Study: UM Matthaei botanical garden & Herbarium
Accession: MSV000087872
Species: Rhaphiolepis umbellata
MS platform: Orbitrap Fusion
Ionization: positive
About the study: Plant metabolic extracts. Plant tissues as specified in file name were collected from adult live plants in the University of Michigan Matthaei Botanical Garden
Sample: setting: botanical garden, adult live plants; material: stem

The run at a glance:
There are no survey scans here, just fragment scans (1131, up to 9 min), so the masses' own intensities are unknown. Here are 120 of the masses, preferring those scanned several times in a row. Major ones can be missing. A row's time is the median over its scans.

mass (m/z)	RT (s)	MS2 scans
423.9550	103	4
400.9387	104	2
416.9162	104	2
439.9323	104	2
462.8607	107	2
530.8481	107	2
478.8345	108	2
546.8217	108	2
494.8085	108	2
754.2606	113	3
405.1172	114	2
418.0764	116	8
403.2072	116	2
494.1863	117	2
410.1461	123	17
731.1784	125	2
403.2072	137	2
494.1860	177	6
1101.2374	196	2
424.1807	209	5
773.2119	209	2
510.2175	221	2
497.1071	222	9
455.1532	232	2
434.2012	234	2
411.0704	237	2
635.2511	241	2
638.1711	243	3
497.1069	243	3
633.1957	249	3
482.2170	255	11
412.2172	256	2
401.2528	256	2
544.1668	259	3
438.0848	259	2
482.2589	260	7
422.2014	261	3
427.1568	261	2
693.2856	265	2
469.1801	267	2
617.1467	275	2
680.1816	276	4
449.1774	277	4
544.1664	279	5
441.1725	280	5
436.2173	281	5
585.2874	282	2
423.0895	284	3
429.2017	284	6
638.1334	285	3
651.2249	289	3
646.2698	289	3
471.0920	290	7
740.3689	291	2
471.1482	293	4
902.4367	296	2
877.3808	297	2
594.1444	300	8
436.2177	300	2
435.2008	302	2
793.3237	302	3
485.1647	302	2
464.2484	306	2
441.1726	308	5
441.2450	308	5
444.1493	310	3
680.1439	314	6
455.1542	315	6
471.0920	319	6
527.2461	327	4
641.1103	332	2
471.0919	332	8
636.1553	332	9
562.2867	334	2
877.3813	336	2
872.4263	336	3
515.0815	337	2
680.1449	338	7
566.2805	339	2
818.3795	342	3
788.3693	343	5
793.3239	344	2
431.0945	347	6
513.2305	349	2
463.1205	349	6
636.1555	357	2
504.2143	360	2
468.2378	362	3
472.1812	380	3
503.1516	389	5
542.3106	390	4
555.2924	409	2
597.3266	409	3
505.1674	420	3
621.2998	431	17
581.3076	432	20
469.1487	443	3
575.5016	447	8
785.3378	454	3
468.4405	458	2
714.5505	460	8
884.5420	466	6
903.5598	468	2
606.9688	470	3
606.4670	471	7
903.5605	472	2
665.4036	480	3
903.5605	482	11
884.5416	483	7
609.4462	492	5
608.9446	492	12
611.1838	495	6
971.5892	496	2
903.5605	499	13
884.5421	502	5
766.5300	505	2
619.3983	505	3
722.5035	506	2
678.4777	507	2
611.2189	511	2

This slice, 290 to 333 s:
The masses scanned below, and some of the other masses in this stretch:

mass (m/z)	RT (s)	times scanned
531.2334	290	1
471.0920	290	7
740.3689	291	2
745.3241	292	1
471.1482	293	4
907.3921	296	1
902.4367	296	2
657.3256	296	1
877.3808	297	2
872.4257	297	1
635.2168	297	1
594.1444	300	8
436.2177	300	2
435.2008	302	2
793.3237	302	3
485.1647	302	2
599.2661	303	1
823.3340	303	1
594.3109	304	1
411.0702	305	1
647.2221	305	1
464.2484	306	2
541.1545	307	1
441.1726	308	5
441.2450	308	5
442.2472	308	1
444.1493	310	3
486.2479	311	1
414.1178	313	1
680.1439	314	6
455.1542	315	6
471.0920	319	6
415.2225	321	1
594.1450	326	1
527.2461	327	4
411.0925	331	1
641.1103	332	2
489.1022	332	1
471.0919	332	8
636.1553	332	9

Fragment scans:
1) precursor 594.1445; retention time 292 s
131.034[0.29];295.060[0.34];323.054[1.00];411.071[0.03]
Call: Ion formula probably C26H28NO15+. Estimated probability 0.83.
Fragment ions:
  131.034 = C5H7O4+
  295.060 = C17H11O5+
  323.054 = C18H11O6+

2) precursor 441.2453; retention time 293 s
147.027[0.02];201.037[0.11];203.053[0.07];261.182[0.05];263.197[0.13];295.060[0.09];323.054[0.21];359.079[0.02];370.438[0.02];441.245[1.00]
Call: C21H38NaO8+; most likely C21H38O8 as [M+Na]+. No structure assigned. This scan alone may not settle the call. Estimated probability 0.92.
Fragment ions:
  147.027 = C3H8NaO5+
  201.037 = C6H10NaO6+
  203.053 = C6H12NaO6+
  261.182 = C15H26NaO2+
  263.197 = C15H28NaO2+
  441.245 = C21H38NaO8+ (precursor)

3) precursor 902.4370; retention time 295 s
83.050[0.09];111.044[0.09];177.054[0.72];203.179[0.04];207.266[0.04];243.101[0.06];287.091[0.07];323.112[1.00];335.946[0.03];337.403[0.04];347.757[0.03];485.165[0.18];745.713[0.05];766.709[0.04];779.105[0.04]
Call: C43H68NO19+; most likely C43H64O19 as [M+NH4]+. No structure assigned. Estimated probability 0.87.
Fragment ions:
  83.050 = C5H7O+
  111.044 = C6H7O2+
  177.054 = C10H9O3+
  243.101 = C15H15O3+
  287.091 = C16H15O5+
  323.112 = C16H19O7+
  485.165 = C22H29O12+

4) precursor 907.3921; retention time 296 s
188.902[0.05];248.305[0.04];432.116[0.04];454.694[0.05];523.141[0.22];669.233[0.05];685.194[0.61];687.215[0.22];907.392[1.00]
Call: Appears at about the same time as scan 3, and the two masses fit one molecule, C43H64O19, as [M+NH4]+ there and [M+Na]+ here. The ion is then C43H64NaO19+.
Fragment ions:
  523.141 = C22H28NaO13+
  685.194 = C28H38NaO18+
  907.392 = C43H64NaO19+ (precursor)

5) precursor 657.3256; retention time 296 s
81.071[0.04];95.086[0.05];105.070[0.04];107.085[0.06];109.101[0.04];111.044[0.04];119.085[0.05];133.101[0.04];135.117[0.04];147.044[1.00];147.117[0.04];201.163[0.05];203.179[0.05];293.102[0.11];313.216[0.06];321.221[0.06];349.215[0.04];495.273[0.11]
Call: Neutral losses: C6H10O5 to 495.273. Tentative formulas, best first: C36H49O11+, score 0.76. If right, neutral C36H48O11, [M+H]+. Assuming C36H49O11+: assigned ions: 495.273 C30H39O6+, 321.221 C23H29O+, 313.216 C21H29O2+, 293.102 C15H17O6+, 203.179 C15H23+, 201.163 C15H21+, 147.117 C11H15+, 147.044 C9H7O2+, 135.117 C10H15+, 133.101 C10H13+, 119.085 C9H11+, 107.085 C8H11+, 95.086 C7H11+, 81.071 C6H9+.

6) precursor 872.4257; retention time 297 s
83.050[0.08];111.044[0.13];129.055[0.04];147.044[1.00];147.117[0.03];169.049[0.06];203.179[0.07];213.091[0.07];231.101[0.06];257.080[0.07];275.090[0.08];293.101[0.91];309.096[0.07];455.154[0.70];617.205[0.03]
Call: C42H66NO18+; most likely C42H62O18 as [M+NH4]+. No structure assigned. Estimated probability 0.87.
Fragment ions:
  83.050 = C5H7O+
  111.044 = C6H7O2+
  147.044 = C9H7O2+
  169.049 = C8H9O4+
  203.179 = C15H23+
  213.091 = C14H13O2+
  231.101 = C14H15O3+
  257.080 = C15H13O4+
  275.090 = C15H15O5+
  293.101 = C15H17O6+
  309.096 = C15H17O7+
  455.154 = C21H27O11+

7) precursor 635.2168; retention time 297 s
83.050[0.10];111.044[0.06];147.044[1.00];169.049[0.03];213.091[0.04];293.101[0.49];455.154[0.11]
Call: C27H39O17+; most likely C27H38O17 as [M+H]+. No structure assigned. Estimated probability 0.72.
Fragment ions:
  83.050 = C5H7O+
  111.044 = C6H7O2+
  147.044 = C9H7O2+
  213.091 = C14H13O2+
  293.101 = C15H17O6+
  455.154 = C21H27O11+

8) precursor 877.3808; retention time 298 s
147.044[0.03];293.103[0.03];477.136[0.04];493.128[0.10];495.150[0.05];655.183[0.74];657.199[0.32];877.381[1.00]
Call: Comes out with scan 6, and the two masses fit one molecule, C42H62O18, as [M+NH4]+ there and [M+Na]+ here. So this ion is probably C42H62NaO18+.
Fragment ions:
  147.044 = C9H7O2+
  477.136 = C21H26NaO11+
  495.150 = C23H27O12+
  655.183 = C27H36NaO17+
  657.199 = C27H38NaO17+
  877.381 = C42H62NaO18+ (precursor)

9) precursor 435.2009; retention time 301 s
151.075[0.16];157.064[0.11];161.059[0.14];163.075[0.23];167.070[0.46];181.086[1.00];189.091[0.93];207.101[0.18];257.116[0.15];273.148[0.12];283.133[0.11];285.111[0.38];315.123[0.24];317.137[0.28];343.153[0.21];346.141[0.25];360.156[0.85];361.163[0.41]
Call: Composition C23H31O8+; not identified further. Estimated probability 0.99.
Fragment ions:
  151.075 = C9H11O2+
  157.064 = C11H9O+
  161.059 = C10H9O2+
  163.075 = C10H11O2+
  167.070 = C9H11O3+
  181.086 = C10H13O3+
  189.091 = C12H13O2+
  207.101 = C12H15O3+
  257.116 = C16H17O3+
  273.148 = C17H21O3+
  283.133 = C18H19O3+
  285.111 = C17H17O4+
  315.123 = C18H19O5+
  317.137 = C18H21O5+
  343.153 = C20H23O5+ (loss of C3H8O3)
  346.141 = C19H22O6+•
  360.156 = C20H24O6+•
  361.163 = C20H25O6+ (loss of C3H6O2)

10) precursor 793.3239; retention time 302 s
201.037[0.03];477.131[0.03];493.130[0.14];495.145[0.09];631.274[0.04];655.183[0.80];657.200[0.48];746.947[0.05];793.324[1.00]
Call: C37H54NaO17+; most likely C37H54O17 as [M+Na]+. No structure assigned. Estimated probability 0.93.
Fragment ions:
  493.130 = C21H26NaO12+
  631.274 = C33H43O12+
  655.183 = C27H36NaO17+
  657.200 = C27H38NaO17+
  793.324 = C37H54NaO17+ (precursor)

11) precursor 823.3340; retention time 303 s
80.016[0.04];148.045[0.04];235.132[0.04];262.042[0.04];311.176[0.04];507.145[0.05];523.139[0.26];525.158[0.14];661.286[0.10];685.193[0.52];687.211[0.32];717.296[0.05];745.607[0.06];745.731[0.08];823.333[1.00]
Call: C38H56NaO18+; most likely C38H56O18 as [M+Na]+. No structure assigned. Estimated probability 0.74.
Fragment ions:
  235.132 = C14H19O3+
  507.145 = C22H28NaO12+
  525.158 = C22H30NaO13+
  685.193 = C28H38NaO18+
  717.296 = C33H49O17+
  823.333 = C38H56NaO18+ (precursor)

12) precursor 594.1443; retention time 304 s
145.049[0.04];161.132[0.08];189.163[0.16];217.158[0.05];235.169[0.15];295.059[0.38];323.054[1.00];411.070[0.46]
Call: Ion formula probably C26H28NO15+. Estimated probability 0.83.
Fragment ions:
  161.132 = C12H17+
  189.163 = C14H21+
  217.158 = C15H21O+
  295.059 = C17H11O5+
  323.054 = C18H11O6+
  411.070 = C21H15O9+

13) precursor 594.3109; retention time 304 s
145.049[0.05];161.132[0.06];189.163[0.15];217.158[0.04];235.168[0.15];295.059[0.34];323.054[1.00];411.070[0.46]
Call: Composition C27H48NO13+; not identified further. This scan alone may not settle the call. Estimated probability 0.94.
Fragment ions:
  145.049 = C6H9O4+
  161.132 = C12H17+
  189.163 = C14H21+
  235.168 = C15H23O2+
  295.059 = C17H11O5+
  323.054 = C18H11O6+

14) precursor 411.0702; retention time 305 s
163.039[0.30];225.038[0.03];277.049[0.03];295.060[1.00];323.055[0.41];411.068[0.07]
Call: Ion formula probably C21H15O9+. Estimated probability 0.76.
Fragment ions:
  163.039 = C9H7O3+
  295.060 = C17H11O5+
  323.055 = C18H11O6+ (loss of C3H4O3)
  411.068 = C21H15O9+ (precursor)

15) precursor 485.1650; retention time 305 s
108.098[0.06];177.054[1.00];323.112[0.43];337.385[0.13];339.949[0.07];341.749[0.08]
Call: Ion formula probably C22H29O12+. Estimated probability 0.88.
Fragment ions:
  177.054 = C10H9O3+
  323.112 = C16H19O7+

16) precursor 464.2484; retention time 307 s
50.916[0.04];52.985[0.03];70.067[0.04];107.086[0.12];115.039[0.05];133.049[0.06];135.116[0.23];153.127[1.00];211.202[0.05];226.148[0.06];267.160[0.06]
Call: Ion formula probably C21H38NO10+. Estimated probability 0.82.
Fragment ions:
  107.086 = C8H11+
  115.039 = C5H7O3+
  133.049 = C5H9O4+
  135.116 = C10H15+
  153.127 = C10H17O+
  267.160 = C15H23O4+

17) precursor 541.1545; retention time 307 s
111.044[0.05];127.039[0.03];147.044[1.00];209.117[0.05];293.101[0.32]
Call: Ion formula probably C24H29O14+. Estimated probability 0.87.
Fragment ions:
  111.044 = C6H7O2+
  147.044 = C9H7O2+
  209.117 = C12H17O3+
  293.101 = C15H17O6+

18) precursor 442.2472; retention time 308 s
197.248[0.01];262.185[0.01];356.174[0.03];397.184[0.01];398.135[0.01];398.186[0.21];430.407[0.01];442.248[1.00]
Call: Ion formula probably C21H38NaO8+. The selected precursor is its M+1 isotope peak.

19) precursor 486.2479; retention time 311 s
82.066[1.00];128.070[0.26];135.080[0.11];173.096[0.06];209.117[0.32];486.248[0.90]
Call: Low-mass fragments fit 173.096 C12H13O+, 135.080 C9H11O+, 128.070 C6H10NO2+.

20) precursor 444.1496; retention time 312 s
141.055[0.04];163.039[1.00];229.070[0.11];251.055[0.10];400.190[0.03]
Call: Composition C19H26NO11+; not identified further. Estimated probability 0.96.
Fragment ions:
  163.039 = C9H7O3+
  229.070 = C10H13O6+
  251.055 = C12H11O6+

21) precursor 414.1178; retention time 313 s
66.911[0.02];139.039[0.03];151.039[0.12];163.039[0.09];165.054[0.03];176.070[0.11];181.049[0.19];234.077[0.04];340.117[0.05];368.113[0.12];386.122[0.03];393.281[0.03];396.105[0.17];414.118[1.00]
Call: Ion formula probably C21H20NO8+. Estimated probability 0.89.
Fragment ions:
  139.039 = C7H7O3+
  151.039 = C8H7O3+
  163.039 = C9H7O3+
  165.054 = C9H9O3+
  176.070 = C10H10NO2+
  181.049 = C9H9O4+
  340.117 = C19H18NO5+ (loss of C2H2O3)
  368.113 = C20H18NO6+ (loss of CH2O2)
  414.118 = C21H20NO8+ (precursor)

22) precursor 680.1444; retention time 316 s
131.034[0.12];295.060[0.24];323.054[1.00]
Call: Tentative formulas, best first: C29H30NO18+, score 0.81. Assuming C29H30NO18+: fragment formulas: 323.054 C18H11O6+, 295.060 C17H11O5+, 131.034 C5H7O4+.

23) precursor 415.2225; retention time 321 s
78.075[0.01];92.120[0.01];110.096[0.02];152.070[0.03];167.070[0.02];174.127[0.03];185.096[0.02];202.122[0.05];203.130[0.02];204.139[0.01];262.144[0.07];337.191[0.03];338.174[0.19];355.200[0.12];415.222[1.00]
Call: Ion formula probably C23H31N2O5+. Estimated probability 0.87.
Fragment ions:
  110.096 = C7H12N+
  152.070 = C8H10NO2+
  167.070 = C9H11O3+
  174.127 = C12H16N+
  185.096 = C13H13O+
  202.122 = C13H16NO+
  262.144 = C15H20NO3+
  337.191 = C21H25N2O2+ (loss of C2H6O3)
  338.174 = C21H24NO3+ (loss of C2H7NO2)
  355.200 = C21H27N2O3+ (loss of C2H4O2)
  415.222 = C23H31N2O5+ (precursor)

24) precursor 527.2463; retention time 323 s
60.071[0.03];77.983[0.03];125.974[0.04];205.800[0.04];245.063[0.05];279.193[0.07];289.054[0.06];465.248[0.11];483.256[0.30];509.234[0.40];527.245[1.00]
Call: C24H40NaO11+; most likely C24H40O11 as [M+Na]+. No structure assigned. Estimated probability 0.72.
Fragment ions:
  245.063 = C8H14NaO7+
  279.193 = C15H28NaO3+
  483.256 = C23H40NaO9+ (loss of CO2)
  509.234 = C24H38NaO10+ (loss of H2O)
  527.245 = C24H40NaO11+ (precursor)

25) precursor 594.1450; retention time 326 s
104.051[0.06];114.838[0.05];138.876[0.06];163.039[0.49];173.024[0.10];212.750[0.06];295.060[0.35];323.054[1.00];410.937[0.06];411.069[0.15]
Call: Ion formula probably C26H28NO15+. Estimated probability 0.83.
Fragment ions:
  163.039 = C9H7O3+
  295.060 = C17H11O5+
  323.054 = C18H11O6+

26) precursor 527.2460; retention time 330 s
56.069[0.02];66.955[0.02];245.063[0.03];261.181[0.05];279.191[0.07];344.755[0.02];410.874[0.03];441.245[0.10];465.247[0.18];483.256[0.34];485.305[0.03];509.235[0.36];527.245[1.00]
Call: C24H40NaO11+; most likely C24H40O11 as [M+Na]+. No structure assigned. Estimated probability 0.73.
Fragment ions:
  245.063 = C8H14NaO7+
  441.245 = C21H38NaO8+ (loss of C3H2O3)
  465.247 = C23H38NaO8+ (loss of CH2O3)
  483.256 = C23H40NaO9+ (loss of CO2)
  509.235 = C24H38NaO10+ (loss of H2O)
  527.245 = C24H40NaO11+ (precursor)

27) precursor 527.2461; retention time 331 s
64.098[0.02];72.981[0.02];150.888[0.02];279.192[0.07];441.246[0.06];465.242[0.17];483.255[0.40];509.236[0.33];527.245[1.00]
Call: C24H40NaO11+; most likely C24H40O11 as [M+Na]+. No structure assigned. Estimated probability 0.73.
Fragment ions:
  279.192 = C15H28NaO3+
  441.246 = C21H38NaO8+ (loss of C3H2O3)
  483.255 = C23H40NaO9+ (loss of CO2)
  509.236 = C24H38NaO10+ (loss of H2O)
  527.245 = C24H40NaO11+ (precursor)

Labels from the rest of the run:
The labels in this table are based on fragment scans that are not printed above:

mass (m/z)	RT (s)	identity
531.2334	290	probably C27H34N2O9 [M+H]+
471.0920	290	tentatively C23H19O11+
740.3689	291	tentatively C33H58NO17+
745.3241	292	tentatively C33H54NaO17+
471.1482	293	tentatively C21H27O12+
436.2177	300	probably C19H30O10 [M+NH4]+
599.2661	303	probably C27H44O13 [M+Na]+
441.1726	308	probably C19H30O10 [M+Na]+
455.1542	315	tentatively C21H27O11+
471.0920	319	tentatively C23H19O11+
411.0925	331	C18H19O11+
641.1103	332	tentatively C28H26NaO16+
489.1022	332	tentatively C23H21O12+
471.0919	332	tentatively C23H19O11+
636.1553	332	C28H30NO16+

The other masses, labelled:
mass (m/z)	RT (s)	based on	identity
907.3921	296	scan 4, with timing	probably [M+Na]+ of the molecule that gives 902.4367 (C43H64O19)
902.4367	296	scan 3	probably C43H64O19 [M+NH4]+
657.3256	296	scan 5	unassigned
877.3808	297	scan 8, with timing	probably [M+Na]+ of the molecule that gives 872.4257 (C42H62O18)
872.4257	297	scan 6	probably C42H62O18 [M+NH4]+
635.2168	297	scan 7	probably C27H38O17 [M+H]+
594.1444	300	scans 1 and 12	tentatively C26H28NO15+
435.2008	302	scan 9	C23H31O8+
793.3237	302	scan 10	probably C37H54O17 [M+Na]+
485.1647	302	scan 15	tentatively C22H29O12+
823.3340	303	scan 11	probably C38H56O18 [M+Na]+
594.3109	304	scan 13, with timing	probably [M+NH4]+ of the molecule that gives 599.2661 (C27H44O13)
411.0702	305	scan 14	tentatively C21H15O9+
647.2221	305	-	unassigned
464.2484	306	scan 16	tentatively C21H38NO10+
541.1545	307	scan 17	tentatively C24H29O14+
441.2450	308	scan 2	probably C21H38O8 [M+Na]+
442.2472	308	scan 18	perhaps an isotope peak of C21H38NaO8+
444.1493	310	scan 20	C19H26NO11+
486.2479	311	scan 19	unassigned
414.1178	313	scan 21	tentatively C21H20NO8+
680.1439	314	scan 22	unassigned
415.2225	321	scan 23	tentatively C23H31N2O5+
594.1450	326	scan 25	tentatively C26H28NO15+
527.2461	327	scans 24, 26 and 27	probably C24H40O11 [M+Na]+

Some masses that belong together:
- At 296 s, 2 masses probably come from one molecule, C43H64O19: 902.4367 [M+NH4]+ and 907.3921 [M+Na]+.
- At 297 s, 2 masses probably come from one molecule, C42H62O18: 872.4257 [M+NH4]+ and 877.3808 [M+Na]+.
- At 303 s, 2 masses probably come from one molecule, C27H44O13: 599.2661 [M+Na]+ and 594.3109 [M+NH4]+.